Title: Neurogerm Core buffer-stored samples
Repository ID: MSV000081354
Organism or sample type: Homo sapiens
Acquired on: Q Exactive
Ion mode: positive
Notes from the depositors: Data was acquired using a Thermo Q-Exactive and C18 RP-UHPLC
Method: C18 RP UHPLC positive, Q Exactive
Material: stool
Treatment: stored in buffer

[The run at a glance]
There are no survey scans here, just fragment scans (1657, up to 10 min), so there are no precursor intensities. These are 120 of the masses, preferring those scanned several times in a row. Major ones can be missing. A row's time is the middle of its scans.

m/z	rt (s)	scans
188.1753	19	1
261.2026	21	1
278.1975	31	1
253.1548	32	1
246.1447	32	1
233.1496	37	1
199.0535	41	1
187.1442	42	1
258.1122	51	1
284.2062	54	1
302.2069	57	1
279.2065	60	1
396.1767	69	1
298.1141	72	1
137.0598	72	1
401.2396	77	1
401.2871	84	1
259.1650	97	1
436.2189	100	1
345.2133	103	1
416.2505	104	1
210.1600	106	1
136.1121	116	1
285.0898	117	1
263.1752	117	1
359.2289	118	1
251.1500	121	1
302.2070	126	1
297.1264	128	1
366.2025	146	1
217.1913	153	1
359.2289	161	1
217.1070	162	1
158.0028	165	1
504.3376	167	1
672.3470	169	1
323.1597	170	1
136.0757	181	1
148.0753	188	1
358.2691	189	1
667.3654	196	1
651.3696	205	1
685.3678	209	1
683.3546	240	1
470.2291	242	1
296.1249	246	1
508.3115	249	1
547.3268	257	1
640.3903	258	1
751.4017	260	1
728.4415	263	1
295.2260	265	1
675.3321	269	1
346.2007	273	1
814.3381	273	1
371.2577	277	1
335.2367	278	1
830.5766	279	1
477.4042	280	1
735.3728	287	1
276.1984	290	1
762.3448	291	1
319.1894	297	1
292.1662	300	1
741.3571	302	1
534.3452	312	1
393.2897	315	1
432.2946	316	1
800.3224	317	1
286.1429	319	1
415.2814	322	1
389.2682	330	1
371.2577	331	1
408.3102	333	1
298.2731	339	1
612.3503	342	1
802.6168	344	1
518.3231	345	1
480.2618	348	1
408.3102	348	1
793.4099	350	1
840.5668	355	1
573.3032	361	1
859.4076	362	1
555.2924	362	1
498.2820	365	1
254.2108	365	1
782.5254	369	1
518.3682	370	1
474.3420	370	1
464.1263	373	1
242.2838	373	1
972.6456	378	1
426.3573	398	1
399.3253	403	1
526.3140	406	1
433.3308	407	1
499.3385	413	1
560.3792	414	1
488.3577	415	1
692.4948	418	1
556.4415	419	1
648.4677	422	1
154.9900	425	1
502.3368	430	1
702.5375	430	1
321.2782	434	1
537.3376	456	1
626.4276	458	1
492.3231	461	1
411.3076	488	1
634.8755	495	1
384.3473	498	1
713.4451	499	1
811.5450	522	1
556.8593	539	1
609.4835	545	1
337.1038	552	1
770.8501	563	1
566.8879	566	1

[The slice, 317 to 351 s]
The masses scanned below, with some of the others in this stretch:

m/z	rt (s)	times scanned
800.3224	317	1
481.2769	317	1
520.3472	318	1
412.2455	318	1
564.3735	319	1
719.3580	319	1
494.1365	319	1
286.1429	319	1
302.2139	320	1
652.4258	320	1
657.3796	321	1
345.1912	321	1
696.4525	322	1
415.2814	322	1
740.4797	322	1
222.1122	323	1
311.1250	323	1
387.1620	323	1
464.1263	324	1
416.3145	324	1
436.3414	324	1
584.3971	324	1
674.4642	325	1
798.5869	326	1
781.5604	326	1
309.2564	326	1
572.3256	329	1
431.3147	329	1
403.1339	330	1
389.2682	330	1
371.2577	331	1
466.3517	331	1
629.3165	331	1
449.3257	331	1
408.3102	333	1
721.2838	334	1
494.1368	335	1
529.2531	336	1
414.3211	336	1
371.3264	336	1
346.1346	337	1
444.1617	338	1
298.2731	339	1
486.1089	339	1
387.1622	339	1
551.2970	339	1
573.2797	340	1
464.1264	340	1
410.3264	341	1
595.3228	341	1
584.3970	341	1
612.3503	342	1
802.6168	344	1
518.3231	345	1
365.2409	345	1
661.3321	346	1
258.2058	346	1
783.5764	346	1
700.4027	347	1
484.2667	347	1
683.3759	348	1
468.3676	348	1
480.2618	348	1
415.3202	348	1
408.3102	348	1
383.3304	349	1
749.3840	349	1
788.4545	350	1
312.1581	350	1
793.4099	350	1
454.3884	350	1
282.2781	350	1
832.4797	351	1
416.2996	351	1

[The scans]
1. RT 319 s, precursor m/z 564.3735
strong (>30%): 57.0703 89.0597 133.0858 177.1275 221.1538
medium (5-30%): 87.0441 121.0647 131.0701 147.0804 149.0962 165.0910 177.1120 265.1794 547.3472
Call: C28H54NO10+; most likely C28H50O10 as [M+NH4]+. No structure assigned. Confidence 0.98. Class: Benzene and substituted derivatives.
Structure candidates for C28H50O10 [M+NH4]+, most likely first:
- CC(C)(C)c1ccc(OCCOCCOCCOCCOCCOCCOCCOCCOCCO)cc1 (in silico): 14%
- none of these: 86%
Peak formulas, by exact mass:
- m/z 547.3472 C28H51O10+ (NH3 lost)
- m/z 265.1794 C16H25O3+
- m/z 221.1538 C14H21O2+
- m/z 177.1275 C12H17O+
- m/z 177.1120 C8H17O4+
- m/z 165.0910 C10H13O2+
- m/z 149.0962 C10H13O+
- m/z 147.0804 C10H11O+
- m/z 133.0858 C6H13O3+
- m/z 131.0701 C6H11O3+
- m/z 121.0647 C8H9O+
- m/z 89.0597 C4H9O2+
- m/z 87.0441 C4H7O2+
- m/z 57.0703 C4H9+

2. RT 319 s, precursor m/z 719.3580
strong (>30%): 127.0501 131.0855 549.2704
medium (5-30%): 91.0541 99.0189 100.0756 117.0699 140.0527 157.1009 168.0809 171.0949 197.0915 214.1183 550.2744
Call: Small ions: 157.1009 C12H13+, 131.0855 C10H11+, 127.0501 C5H7N2O2+, 117.0699 C9H9+, 100.0756 C5H10NO+, 99.0189 C3H3N2O2+, 91.0541 C7H7+.

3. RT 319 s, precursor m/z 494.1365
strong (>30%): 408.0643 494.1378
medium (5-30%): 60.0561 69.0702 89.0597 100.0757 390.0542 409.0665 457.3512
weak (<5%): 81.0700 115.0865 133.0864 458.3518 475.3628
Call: Small ions: 133.0864 C6H13O3+, 115.0865 C5H11N2O+, 100.0757 C5H10NO+, 89.0597 C4H9O2+, 81.0700 C6H9+, 69.0702 C5H9+. Commonly read as 89.0597 (polyethylene glycol unit), though other structures fit.

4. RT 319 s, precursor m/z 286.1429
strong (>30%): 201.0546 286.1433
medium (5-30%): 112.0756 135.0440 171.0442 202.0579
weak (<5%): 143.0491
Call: Level 2: Piperine | C17H19NO3 | [M+H]+ | O=C(C=CC=Cc1ccc2c(c1)OCO2)N1CCCCC1.
Peak formulas, by exact mass:
- m/z 286.1433 C17H20NO3+ precursor
- m/z 201.0546 C12H9O3+ from *C(=O)C=CC=Cc1ccc2c(c1)OCO2
- m/z 171.0442 C11H7O2+
- m/z 143.0491 C10H7O+
- m/z 135.0440 C8H7O2+
- m/z 112.0756 C6H10NO+ from *C(=O)N1CCCCC1

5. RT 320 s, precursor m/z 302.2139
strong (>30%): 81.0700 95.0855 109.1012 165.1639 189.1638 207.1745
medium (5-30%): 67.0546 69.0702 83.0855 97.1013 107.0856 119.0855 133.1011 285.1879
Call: Ion formula probably C16H32NO2S+. Confidence 0.81.
Peak formulas, by exact mass:
- m/z 285.1879 C16H29O2S+ (NH3 lost)
- m/z 207.1745 C14H23O+
- m/z 189.1638 C14H21+
- m/z 165.1639 C12H21+
- m/z 133.1011 C10H13+
- m/z 119.0855 C9H11+
- m/z 109.1012 C8H13+
- m/z 107.0856 C8H11+
- m/z 97.1013 C7H13+
- m/z 95.0855 C7H11+
- m/z 83.0855 C6H11+
- m/z 81.0700 C6H9+
- m/z 69.0702 C5H9+
- m/z 67.0546 C5H7+

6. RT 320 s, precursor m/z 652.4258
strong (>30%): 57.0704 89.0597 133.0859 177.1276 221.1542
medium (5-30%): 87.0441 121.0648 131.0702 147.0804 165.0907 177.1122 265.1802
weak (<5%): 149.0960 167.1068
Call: C32H62NO12+; most likely C32H58O12 as [M+NH4]+. No structure assigned. Confidence 0.97. Class: Benzene and substituted derivatives.
Structure candidates for C32H58O12 [M+NH4]+, most likely first:
- CC(C)(C)c1ccc(OCCOCCOCCOCCOCCOCCOCCOCCOCCOCCOCCO)cc1 (in silico): 22%
- none of these: 78%
Peak formulas, by exact mass:
- m/z 265.1802 C16H25O3+
- m/z 221.1542 C14H21O2+
- m/z 177.1276 C12H17O+
- m/z 177.1122 C8H17O4+
- m/z 167.1068 C10H15O2+
- m/z 165.0907 C10H13O2+
- m/z 149.0960 C10H13O+
- m/z 147.0804 C10H11O+
- m/z 133.0859 C6H13O3+
- m/z 131.0702 C6H11O3+
- m/z 121.0648 C8H9O+
- m/z 89.0597 C4H9O2+
- m/z 87.0441 C4H7O2+
- m/z 57.0704 C4H9+

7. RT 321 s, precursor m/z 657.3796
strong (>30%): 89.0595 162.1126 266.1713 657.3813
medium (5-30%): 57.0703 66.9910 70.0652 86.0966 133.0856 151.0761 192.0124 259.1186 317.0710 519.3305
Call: Appears at about the same time as scan 6, and the two masses fit one molecule, C32H58O12, as [M+NH4]+ there and [M+Na]+ here. From this scan alone: Small ions: 162.1126 C7H16NO3+, 89.0595 C4H9O2+, 86.0966 C5H12N+, 70.0652 C4H8N+, 57.0703 C4H9+. Commonly read as 89.0595 (polyethylene glycol unit), 86.0966 (leucine or isoleucine immonium), 70.0652 (proline immonium), though other structures fit.

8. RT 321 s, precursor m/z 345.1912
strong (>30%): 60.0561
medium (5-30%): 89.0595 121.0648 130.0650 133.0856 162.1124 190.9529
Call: Small ions: 162.1124 C7H16NO3+, 130.0650 C9H8N+, 121.0648 C8H9O+, 89.0595 C4H9O2+. Commonly read as 130.0650 (indole methylene), though other structures fit. Ranked ion formulas (unconfirmed): C18H25N4O3+ 0.22.

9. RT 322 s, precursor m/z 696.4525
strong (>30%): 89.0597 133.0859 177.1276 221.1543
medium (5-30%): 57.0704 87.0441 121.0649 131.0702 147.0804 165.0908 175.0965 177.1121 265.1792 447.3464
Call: C34H66NO13+; most likely C34H62O13 as [M+NH4]+. No structure assigned. Confidence 0.97.
Structure candidates for C34H62O13 [M+NH4]+, most likely first:
- CC(C)(C)c1ccc(OCCOCCOCCOCCOCCOCCOCCOCCOCCOCCOCCOCCO)cc1 (in silico): 19%
- Cc1ccc(C(C)C)c(OCCOCCOCCOCCOCCOCCOCCOCCOCCOCCOCCOCCO)c1: 4%
- none of these: 77%
Peak formulas, by exact mass:
- m/z 265.1792 C16H25O3+
- m/z 221.1543 C14H21O2+
- m/z 177.1276 C12H17O+
- m/z 177.1121 C8H17O4+
- m/z 175.0965 C8H15O4+
- m/z 165.0908 C10H13O2+
- m/z 147.0804 C10H11O+
- m/z 133.0859 C6H13O3+
- m/z 131.0702 C6H11O3+
- m/z 121.0649 C8H9O+
- m/z 89.0597 C4H9O2+
- m/z 87.0441 C4H7O2+
- m/z 57.0704 C4H9+

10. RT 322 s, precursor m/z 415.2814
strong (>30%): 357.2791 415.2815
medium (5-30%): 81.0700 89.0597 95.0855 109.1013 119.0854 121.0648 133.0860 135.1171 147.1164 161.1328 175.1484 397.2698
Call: C24H40NaO4+; most likely C24H40O4 as [M+Na]+. No structure assigned. Confidence 1.00.
Structure candidates for C24H40O4 [M+Na]+, most likely first:
- Deoxycholic acid, CC(CCC(=O)O)C1CCC2C3CCC4CC(O)CCC4(C)C3CC(O)C12C: 28%
- CC(CCC(=O)O)C1CC(O)C2C3CCC4CC(O)CCC4(C)C3CCC12C: 9%
- 11beta,12beta-Dihydroxy-5beta-cholan-24-oic Acid, CC(CCC(=O)O)C1CCC2C3CCC4CCCCC4(C)C3C(O)C(O)C12C: 8%
- Isodeoxycholic acid, CC(CCC(=O)O)C1CCC2C3C(O)CC4CCCCC4(C)C3CC(O)C12C: 8%
- CC(CCC(=O)O)C1CCC2C3CCC4CC(O)CCC4(C)C3C(O)CC12C: 8%
- none of these: 39%
Peak formulas, by exact mass:
- m/z 415.2815 C24H40NaO4+ precursor
- m/z 397.2698 C24H38NaO3+ (H2O lost)
- m/z 357.2791 C24H37O2+
- m/z 175.1484 C13H19+
- m/z 161.1328 C12H17+
- m/z 147.1164 C11H15+
- m/z 135.1171 C10H15+
- m/z 121.0648 C8H9O+
- m/z 119.0854 C9H11+
- m/z 109.1013 C8H13+
- m/z 95.0855 C7H11+
- m/z 81.0700 C6H9+

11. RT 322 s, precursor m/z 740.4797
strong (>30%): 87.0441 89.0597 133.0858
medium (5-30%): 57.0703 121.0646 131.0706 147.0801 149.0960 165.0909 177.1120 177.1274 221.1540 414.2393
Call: C36H70NO14+; most likely C36H66O14 as [M+NH4]+. No structure assigned. Confidence 0.93. Class: Benzene and substituted derivatives.
Structure candidates for C36H66O14 [M+NH4]+, most likely first:
- CC(C)(C)c1ccc(OCCOCCOCCOCCOCCOCCOCCOCCOCCOCCOCCOCCOCCO)cc1 (in silico): 16%
- CCCCc1ccc(OCCOCCOCCOCCOCCOCCOCCOCCOCCOCCOCCOCCOCCO)cc1: 7%
- none of these: 77%
Peak formulas, by exact mass:
- m/z 221.1540 C14H21O2+
- m/z 177.1274 C12H17O+
- m/z 177.1120 C8H17O4+
- m/z 165.0909 C10H13O2+
- m/z 149.0960 C10H13O+
- m/z 147.0801 C10H11O+
- m/z 133.0858 C6H13O3+
- m/z 131.0706 C6H11O3+
- m/z 121.0646 C8H9O+
- m/z 89.0597 C4H9O2+
- m/z 87.0441 C4H7O2+
- m/z 57.0703 C4H9+

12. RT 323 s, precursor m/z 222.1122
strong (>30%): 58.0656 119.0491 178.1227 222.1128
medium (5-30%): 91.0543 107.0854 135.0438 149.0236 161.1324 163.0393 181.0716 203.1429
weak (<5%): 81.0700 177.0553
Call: Composition C12H16NO3+; not identified further. Confidence 1.00.
Structure candidates for C12H16NO3 [M]+, most likely first:
- C[N+](C)(C)CC(=O)c1ccc(C(=O)O)cc1 (in silico): 9%
- C[N+](C)(C)C(C(=O)O)C(=O)c1ccccc1 (in silico): 7%
- none of these: 84%
Peak formulas, by exact mass:
- m/z 222.1128 C12H16NO3+ precursor
- m/z 178.1227 C11H16NO+ (CO2 lost)
- m/z 177.0553 C10H9O3+ (C2H7N lost)
- m/z 163.0393 C9H7O3+ (C3H9N lost)
- m/z 149.0236 C8H5O3+ (C4H11N lost)
- m/z 135.0438 C8H7O2+ (C4H9NO lost)
- m/z 119.0491 C8H7O+
- m/z 107.0854 C8H11+
- m/z 91.0543 C7H7+
- m/z 81.0700 C6H9+
- m/z 58.0656 C3H8N+

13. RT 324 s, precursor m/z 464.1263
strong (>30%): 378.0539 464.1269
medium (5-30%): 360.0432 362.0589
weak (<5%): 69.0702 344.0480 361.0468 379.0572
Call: C23H24ClFNO6+; most likely C23H23ClFNO6 as [M+H]+. No structure assigned. Confidence 0.98.
Structure candidates for C23H23ClFNO6 [M+H]+, most likely first:
- COc1cc2c(cc1Cc1ccc(O)c(Cl)c1F)c(=O)c(C(=O)O)cn2C(CO)C(C)C: 43%
- COc1cc2c(cc1C(O)c1cccc(Cl)c1F)c(=O)c(C(=O)O)cn2C(CO)C(C)C: 13%
- COc1cc(Cc2cccc(Cl)c2F)c2c(c1)N(C(CO)C(C)C)C(=O)C(C(=O)O)C2=O: 8%
- COc1cc2c(cc1Cc1cccc(Cl)c1F)C(=O)C(C(=O)O)=C[N+]2([O-])C(CO)C(C)C: 5%
- COc1cc2c(cc1Cc1c(O)ccc(Cl)c1F)c(=O)c(C(=O)O)cn2C(CO)C(C)C: 3%
- none of these: 28%
Peak formulas, by exact mass:
- m/z 464.1269 C23H24ClFNO6+ precursor
- m/z 378.0539 C18H14ClFNO5+ (C5H10O lost)
- m/z 360.0432 C18H12ClFNO4+
- m/z 69.0702 C5H9+

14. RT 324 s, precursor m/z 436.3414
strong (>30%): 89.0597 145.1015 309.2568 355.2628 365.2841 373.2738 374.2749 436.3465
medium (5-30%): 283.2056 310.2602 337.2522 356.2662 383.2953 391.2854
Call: C26H46NO4+; most likely C26H42O4 as [M+NH4]+. No structure assigned. Confidence 0.87.
Structure candidates for C26H42O4 [M+NH4]+, most likely first:
- CCOC(=O)CCC(C)C1CCC2C3CCC4CC(O)CCC4(C)C3CC(=O)C12C (in silico): 13%
- COC(=O)CCC(C)C1CCC2C3CCC4CC(OC)CCC4(C)C3CC(=O)C12C: 6%
- none of these: 81%
Peak formulas, by exact mass:
- m/z 436.3465 C26H46NO4+ precursor
- m/z 391.2854 C24H39O4+ (C2H7N lost)
- m/z 383.2953 C26H39O2+ (2 H2O + NH3 lost)
- m/z 373.2738 C24H37O3+
- m/z 365.2841 C26H37O+
- m/z 355.2628 C24H35O2+
- m/z 337.2522 C24H33O+
- m/z 309.2568 C23H33+
- m/z 145.1015 C11H13+

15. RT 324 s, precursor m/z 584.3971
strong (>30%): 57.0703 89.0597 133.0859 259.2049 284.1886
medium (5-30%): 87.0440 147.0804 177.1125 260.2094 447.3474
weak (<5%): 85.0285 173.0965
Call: Ion formula probably C28H58NO11+. This spectrum alone may not be enough to confirm it. Confidence 0.57.
Peak formulas, by exact mass:
- m/z 259.2049 C18H27O+
- m/z 177.1125 C8H17O4+
- m/z 173.0965 C12H13O+
- m/z 147.0804 C10H11O+
- m/z 133.0859 C6H13O3+
- m/z 89.0597 C4H9O2+
- m/z 87.0440 C4H7O2+
- m/z 85.0285 C4H5O2+
- m/z 57.0703 C4H9+

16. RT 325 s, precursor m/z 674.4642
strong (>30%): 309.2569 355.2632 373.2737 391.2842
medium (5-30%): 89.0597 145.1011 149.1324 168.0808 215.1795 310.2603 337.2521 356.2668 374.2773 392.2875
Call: Small ions: 149.1324 C11H17+, 145.1011 C11H13+, 89.0597 C4H9O2+.

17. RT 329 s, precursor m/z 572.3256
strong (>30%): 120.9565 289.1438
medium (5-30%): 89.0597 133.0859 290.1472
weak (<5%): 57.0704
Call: Small ions: 133.0859 C6H13O3+, 89.0597 C4H9O2+.

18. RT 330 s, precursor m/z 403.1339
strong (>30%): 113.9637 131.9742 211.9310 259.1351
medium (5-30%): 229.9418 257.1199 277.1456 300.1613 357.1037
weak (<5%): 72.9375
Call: Probably not a sample metabolite as such: iron adduct ion, FeC16H31N2O4S+. Confidence 0.83.

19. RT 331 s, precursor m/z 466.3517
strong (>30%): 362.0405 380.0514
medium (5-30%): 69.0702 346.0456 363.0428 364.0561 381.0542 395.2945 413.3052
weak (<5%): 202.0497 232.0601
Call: Composition C27H48NO5+; not identified further. A better scan would help confirm this.

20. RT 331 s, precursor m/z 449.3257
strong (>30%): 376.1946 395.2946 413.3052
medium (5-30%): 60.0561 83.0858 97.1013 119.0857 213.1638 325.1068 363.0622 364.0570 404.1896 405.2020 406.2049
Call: Ion formula probably C27H45O5+. Some main peaks are unassigned, so the spectrum may be mixed.

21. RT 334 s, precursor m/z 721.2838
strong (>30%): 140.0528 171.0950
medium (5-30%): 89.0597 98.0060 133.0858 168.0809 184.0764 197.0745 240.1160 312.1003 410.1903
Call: Likely CC(C)c1nc(CN(C)C(=O)NC(CC(=O)O)C(=O)NC(CCC(Cc2ccccc2)NC(=O)OCc2cncs2)Cc2ccccc2)cs1 (C36H44N6O6S2, [M+H]+). Confidence 0.73.
Structure candidates for C36H44N6O6S2 [M+H]+, most likely first:
- CC(C)c1nc(CN(C)C(=O)NC(CC(=O)O)C(=O)NC(CCC(Cc2ccccc2)NC(=O)OCc2cncs2)Cc2ccccc2)cs1: 73%
- none of these: 27%
Peak formulas, by exact mass:
- m/z 312.1003 C13H18N3O4S+ from *C(=O)C(CC(=O)O)NC(=O)N(C)Cc1csc(C(C)C)n1
- m/z 240.1160 C11H18N3OS+
- m/z 197.0745 C9H13N2OS+ from *C(=O)N(C)Cc1csc(C(C)C)n1
- m/z 184.0764 C12H10NO+
- m/z 171.0950 C8H15N2S+ from *N(C)Cc1csc(C(C)C)n1
- m/z 140.0528 C7H10NS+ from *Cc1csc(C(C)C)n1
- m/z 98.0060 C4H4NS+ from *Cc1cncs1

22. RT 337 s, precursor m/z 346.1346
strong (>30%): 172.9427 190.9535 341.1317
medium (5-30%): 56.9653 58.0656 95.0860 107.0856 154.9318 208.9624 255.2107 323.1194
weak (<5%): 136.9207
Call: Small ions: 107.0856 C8H11+, 95.0860 C7H11+, 58.0656 C3H8N+.

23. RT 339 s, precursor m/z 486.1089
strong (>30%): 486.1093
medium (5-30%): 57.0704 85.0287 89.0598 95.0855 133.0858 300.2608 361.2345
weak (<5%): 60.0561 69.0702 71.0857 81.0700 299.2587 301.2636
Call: Composition C23H23ClFNNaO6+; not identified further. Confidence 0.96. Class: Quinolines and derivatives. This ion alone may not settle the call.
Peak formulas, by exact mass:
- m/z 486.1093 C23H23ClFNNaO6+ precursor
- m/z 95.0855 C7H11+
- m/z 85.0287 C4H5O2+
- m/z 81.0700 C6H9+
- m/z 71.0857 C5H11+
- m/z 69.0702 C5H9+
- m/z 57.0704 C4H9+

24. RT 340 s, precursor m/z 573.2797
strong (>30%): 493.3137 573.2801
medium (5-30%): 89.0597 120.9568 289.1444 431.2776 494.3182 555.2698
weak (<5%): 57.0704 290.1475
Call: C26H47NaO10P+; most likely C26H47O10P as [M+Na]+. No structure assigned. This ion alone may not settle the call. Confidence 0.87.
Peak formulas, by exact mass:
- m/z 573.2801 C26H47NaO10P+ precursor
- m/z 555.2698 C26H45NaO9P+ (H2O lost)
- m/z 493.3137 C26H46NaO7+ (HPO3 lost)
- m/z 289.1444 C17H21O4+
- m/z 89.0597 C4H9O2+
- m/z 57.0704 C4H9+

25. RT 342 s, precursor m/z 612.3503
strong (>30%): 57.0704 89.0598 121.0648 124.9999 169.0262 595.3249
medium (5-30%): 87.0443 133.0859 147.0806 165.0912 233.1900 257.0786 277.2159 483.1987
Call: Mass differences fit NH3 to 595.3249. Ranked ion formulas (unconfirmed): C28H55NO11P+ 0.67; C33H51NNaO8+ 0.30. Under C28H55NO11P+: assigned ions: 595.3249 C28H52O11P+, 483.1987 C20H36O11P+, 277.2159 C18H29O2+, 257.0786 C8H18O7P+, 233.1900 C16H25O+, 169.0262 C4H10O5P+, 165.0912 C10H13O2+, 147.0806 C10H11O+, 133.0859 C6H13O3+, 124.9999 C2H6O4P+, 121.0648 C8H9O+, 89.0598 C4H9O2+, 87.0443 C4H7O2+, 57.0704 C4H9+.

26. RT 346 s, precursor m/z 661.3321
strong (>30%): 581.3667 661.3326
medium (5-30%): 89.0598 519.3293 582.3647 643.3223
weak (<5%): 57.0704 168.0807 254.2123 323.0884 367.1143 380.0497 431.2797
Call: Mass differences fit H2O to 643.3223, HPO3 to 581.3667. Small ions: 89.0598 C4H9O2+, 57.0704 C4H9+. Commonly read as 89.0598 (polyethylene glycol unit), though other structures fit.

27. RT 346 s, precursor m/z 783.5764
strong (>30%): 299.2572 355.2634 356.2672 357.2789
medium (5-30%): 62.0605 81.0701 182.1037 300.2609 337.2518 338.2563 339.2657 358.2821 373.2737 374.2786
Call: Ion formula probably C48H79O8+. Confidence 0.58.
Structure candidates for C48H78O8 [M+H]+, most likely first:
- CC(CCC(=O)O)C1CCC2C3C(O)CC4CC(OC(=O)CCC(C)C5CCC6C7C(O)CC8CC(O)CCC8(C)C7CC(O)C56C)CCC4(C)C3CCC12C: 8%
- CC(CCC(=O)OC1CCC2(C)C(C1)CC(O)C1C2CC(O)C2(C)C(C(C)CCC(=O)O)CCC12)C1CCC2C3CCC4CC(O)CCC4(C)C3CC(O)C12C: 3%
- none of these: 89%
Peak formulas, by exact mass:
- m/z 373.2737 C24H37O3+
- m/z 357.2789 C24H37O2+
- m/z 355.2634 C24H35O2+
- m/z 337.2518 C24H33O+
- m/z 299.2572 C18H35O3+
- m/z 81.0701 C6H9+

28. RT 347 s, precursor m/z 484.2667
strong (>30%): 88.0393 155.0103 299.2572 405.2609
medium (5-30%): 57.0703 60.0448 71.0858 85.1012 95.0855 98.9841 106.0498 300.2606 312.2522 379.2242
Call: Tentatively the lipid LPS 15:0 (C21H42NO9P, [M+H]+). Confidence 0.59.
Peak formulas, by exact mass:
- m/z 379.2242 C18H36O6P+
- m/z 312.2522 C18H34NO3+
- m/z 299.2572 C18H35O3+
- m/z 155.0103 C3H8O5P+
- m/z 106.0498 C3H8NO3+
- m/z 98.9841 H4O4P+
- m/z 95.0855 C7H11+
- m/z 88.0393 C3H6NO2+
- m/z 85.1012 C6H13+
- m/z 71.0858 C5H11+
- m/z 60.0448 C2H6NO+
- m/z 57.0703 C4H9+

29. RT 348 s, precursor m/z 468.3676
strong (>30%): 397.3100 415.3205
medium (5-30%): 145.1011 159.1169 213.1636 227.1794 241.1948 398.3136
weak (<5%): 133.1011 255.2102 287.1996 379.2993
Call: Level 2: trihydroxycholestanoic acid | C27H46O5 | [M+NH4]+ | C1CC2C3C(O)CC4CC(O)CCC4(C)C3CC(O)C2(C)C1C(C)CCCC(C)C(=O)O.
Peak formulas, by exact mass:
- m/z 415.3205 C27H43O3+ (2 H2O + NH3 lost)
- m/z 397.3100 C27H41O2+
- m/z 379.2993 C27H39O+
- m/z 255.2102 C19H27+
- m/z 241.1948 C18H25+
- m/z 227.1794 C17H23+
- m/z 213.1636 C16H21+
- m/z 159.1169 C12H15+
- m/z 145.1011 C11H13+
- m/z 133.1011 C10H13+

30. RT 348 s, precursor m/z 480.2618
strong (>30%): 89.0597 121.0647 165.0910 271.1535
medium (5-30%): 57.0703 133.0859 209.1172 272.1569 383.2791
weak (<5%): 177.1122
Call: C22H42NO8S+; most likely C22H38O8S as [M+NH4]+. No structure assigned. Confidence 0.99.
Structure candidates for C22H38O8S [M+NH4]+, most likely first:
- CC(C)(C)CC(C)(C)c1ccc(OCCOCCOCCOCCOS(=O)(=O)O)cc1 (in silico): 22%
- none of these: 78%
Peak formulas, by exact mass:
- m/z 383.2791 C22H39O5+ (H3NO3S lost)
- m/z 271.1535 C14H23O5+
- m/z 209.1172 C12H17O3+
- m/z 177.1122 C8H17O4+
- m/z 165.0910 C10H13O2+
- m/z 133.0859 C6H13O3+
- m/z 121.0647 C8H9O+
- m/z 89.0597 C4H9O2+
- m/z 57.0703 C4H9+

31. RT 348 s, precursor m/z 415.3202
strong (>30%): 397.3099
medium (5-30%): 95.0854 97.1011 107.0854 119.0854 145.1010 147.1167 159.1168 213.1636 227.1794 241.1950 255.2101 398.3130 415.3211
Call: Appears at about the same time as scan 29, and the two masses fit one molecule, C27H46O5, as [M+NH4]+ there and [M+H-2H2O]+ here. So this ion is probably C27H43O3+.
Peak formulas, by exact mass:
- m/z 415.3211 C27H43O3+ precursor
- m/z 397.3099 C27H41O2+ (H2O lost)
- m/z 255.2101 C19H27+
- m/z 241.1950 C18H25+
- m/z 227.1794 C17H23+
- m/z 213.1636 C16H21+
- m/z 159.1168 C12H15+
- m/z 147.1167 C11H15+
- m/z 145.1010 C11H13+
- m/z 119.0854 C9H11+
- m/z 107.0854 C8H11+
- m/z 97.1011 C7H13+
- m/z 95.0854 C7H11+

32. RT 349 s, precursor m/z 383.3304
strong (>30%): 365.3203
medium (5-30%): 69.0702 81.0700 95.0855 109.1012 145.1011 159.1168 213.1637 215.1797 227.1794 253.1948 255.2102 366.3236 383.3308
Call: Composition C27H43O+; not identified further. Confidence 1.00.
Peak formulas, by exact mass:
- m/z 383.3308 C27H43O+ precursor
- m/z 365.3203 C27H41+ (H2O lost)
- m/z 255.2102 C19H27+
- m/z 253.1948 C19H25+
- m/z 227.1794 C17H23+
- m/z 215.1797 C16H23+
- m/z 213.1637 C16H21+
- m/z 159.1168 C12H15+
- m/z 145.1011 C11H13+
- m/z 109.1012 C8H13+
- m/z 95.0855 C7H11+
- m/z 81.0700 C6H9+
- m/z 69.0702 C5H9+

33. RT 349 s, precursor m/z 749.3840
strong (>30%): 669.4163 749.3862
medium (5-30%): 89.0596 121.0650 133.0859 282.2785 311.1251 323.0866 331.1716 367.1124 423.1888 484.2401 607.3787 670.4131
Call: Mass differences fit HPO3 to 669.4163. Small ions: 133.0859 C6H13O3+, 121.0650 C8H9O+, 89.0596 C4H9O2+. Commonly read as 133.0859 (polyethylene glycol unit), 89.0596 (polyethylene glycol unit), though other structures fit.

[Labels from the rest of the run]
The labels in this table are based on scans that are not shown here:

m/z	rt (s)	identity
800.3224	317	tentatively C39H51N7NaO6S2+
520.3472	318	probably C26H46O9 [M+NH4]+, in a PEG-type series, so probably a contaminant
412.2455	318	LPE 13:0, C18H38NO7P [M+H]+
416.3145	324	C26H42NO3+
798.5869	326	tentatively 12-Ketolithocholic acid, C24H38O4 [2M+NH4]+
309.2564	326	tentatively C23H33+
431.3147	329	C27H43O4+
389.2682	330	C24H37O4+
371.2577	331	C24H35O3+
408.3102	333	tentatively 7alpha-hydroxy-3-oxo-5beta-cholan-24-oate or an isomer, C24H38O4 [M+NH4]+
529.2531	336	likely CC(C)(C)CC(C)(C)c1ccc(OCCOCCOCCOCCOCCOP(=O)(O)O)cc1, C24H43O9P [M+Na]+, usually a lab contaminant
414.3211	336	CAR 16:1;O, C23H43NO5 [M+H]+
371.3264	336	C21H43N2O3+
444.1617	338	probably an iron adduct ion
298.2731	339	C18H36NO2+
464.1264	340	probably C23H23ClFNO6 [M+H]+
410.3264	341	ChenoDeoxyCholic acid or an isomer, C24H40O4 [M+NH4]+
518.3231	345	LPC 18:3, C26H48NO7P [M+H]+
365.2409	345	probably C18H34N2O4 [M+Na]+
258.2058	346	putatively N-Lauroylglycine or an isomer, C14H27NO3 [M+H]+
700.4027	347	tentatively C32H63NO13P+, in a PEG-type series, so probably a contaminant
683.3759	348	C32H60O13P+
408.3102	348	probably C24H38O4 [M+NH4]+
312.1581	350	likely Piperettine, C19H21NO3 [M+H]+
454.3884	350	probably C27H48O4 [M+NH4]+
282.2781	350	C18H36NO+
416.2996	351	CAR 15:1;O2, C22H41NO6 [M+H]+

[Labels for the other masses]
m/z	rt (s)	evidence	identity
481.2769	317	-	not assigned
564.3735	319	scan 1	probably C28H50O10 [M+NH4]+, in a PEG-type series, so probably a contaminant
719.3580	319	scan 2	not assigned
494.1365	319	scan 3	not assigned
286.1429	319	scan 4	putatively Piperine, C17H19NO3 [M+H]+
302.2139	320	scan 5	tentatively C16H32NO2S+
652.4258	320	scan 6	probably C32H58O12 [M+NH4]+, in a PEG-type series, so probably a contaminant
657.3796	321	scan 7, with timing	probably [M+Na]+ of the molecule that gives 652.4258 (C32H58O12), in a PEG-type series, so probably a contaminant
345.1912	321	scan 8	not assigned
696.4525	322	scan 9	probably C34H62O13 [M+NH4]+, in a PEG-type series, so probably a contaminant
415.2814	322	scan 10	probably C24H40O4 [M+Na]+
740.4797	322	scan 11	probably C36H66O14 [M+NH4]+, in a PEG-type series, so probably a contaminant
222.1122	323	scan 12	C12H16NO3+
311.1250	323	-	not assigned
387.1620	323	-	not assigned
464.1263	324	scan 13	probably C23H23ClFNO6 [M+H]+
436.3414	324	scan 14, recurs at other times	probably C26H42O4 [M+NH4]+ (perhaps background, or a peak's tail)
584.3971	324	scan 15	tentatively C28H58NO11+
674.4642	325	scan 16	not assigned
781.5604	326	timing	probably [2M+H]+ of the molecule that gives 798.5869 (tentatively 12-Ketolithocholic acid)
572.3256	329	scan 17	not assigned
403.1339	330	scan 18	probably an iron adduct ion
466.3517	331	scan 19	probably C27H48NO5+
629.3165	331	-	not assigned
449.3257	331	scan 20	tentatively C27H45O5+ (the spectrum may be mixed)
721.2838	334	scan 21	likely CC(C)c1nc(CN(C)C(=O)NC(CC(=O)O)C(=O)NC(CCC(Cc2ccccc2)NC(=O)OCc2cncs2)Cc2ccccc2)cs1, C36H44N6O6S2 [M+H]+
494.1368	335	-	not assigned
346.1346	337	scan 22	not assigned
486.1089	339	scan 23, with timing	probably [M+Na]+ of the molecule that gives 464.1264 (C23H23ClFNO6)
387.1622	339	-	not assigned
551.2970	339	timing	probably [M+H]+ of the molecule that gives 573.2797 (C26H47O10P), in a PEG-type series, so probably a contaminant
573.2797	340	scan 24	probably C26H47O10P [M+Na]+, in a PEG-type series, so probably a contaminant
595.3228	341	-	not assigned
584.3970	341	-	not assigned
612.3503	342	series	probably a PEG-type polymer or detergent, in a series 44.026 Da apart in neutral mass
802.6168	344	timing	probably [2M+NH4]+ of the molecule that gives 410.3264 (ChenoDeoxyCholic acid or an isomer)
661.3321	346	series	probably a PEG-type polymer or detergent, in a series 44.026 Da apart in neutral mass
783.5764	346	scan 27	tentatively C48H79O8+
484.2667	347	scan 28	tentatively LPS 15:0, C21H42NO9P [M+H]+
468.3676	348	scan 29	putatively trihydroxycholestanoic acid, C27H46O5 [M+NH4]+
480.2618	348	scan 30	probably C22H38O8S [M+NH4]+
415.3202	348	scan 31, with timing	probably [M+H-2H2O]+ of the molecule that gives 468.3676 (putatively trihydroxycholestanoic acid)
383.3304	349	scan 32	C27H43O+
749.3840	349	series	probably a PEG-type polymer or detergent, in a series 44.026 Da apart in neutral mass
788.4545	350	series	probably a PEG-type polymer or detergent, in a series 44.026 Da apart in neutral mass
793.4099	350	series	probably a PEG-type polymer or detergent, in a series 44.026 Da apart in neutral mass
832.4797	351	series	probably a PEG-type polymer or detergent, in a series 44.026 Da apart in neutral mass

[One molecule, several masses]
- At 320 s, 2 masses probably come from one molecule, C32H58O12, in a PEG-type series, so probably a contaminant: 652.4258 [M+NH4]+ and 657.3796 [M+Na]+.
- At 326 s, 2 masses probably come from one molecule, tentatively 12-Ketolithocholic acid (C24H38O4): 798.5869 [2M+NH4]+ and 781.5604 [2M+H]+.
- At 340 s, 2 masses probably come from one molecule, C26H47O10P, in a PEG-type series, so probably a contaminant: 573.2797 [M+Na]+ and 551.2970 [M+H]+.
- At 340 s, 2 masses probably come from one molecule, C23H23ClFNO6: 464.1264 [M+H]+ and 486.1089 [M+Na]+.
- At 341 s, 2 masses probably come from one molecule, ChenoDeoxyCholic acid or an isomer (C24H40O4): 410.3264 [M+NH4]+ and 802.6168 [2M+NH4]+.
- At 348 s, 2 masses probably come from one molecule, putatively trihydroxycholestanoic acid (C27H46O5): 468.3676 [M+NH4]+ and 415.3202 [M+H-2H2O]+.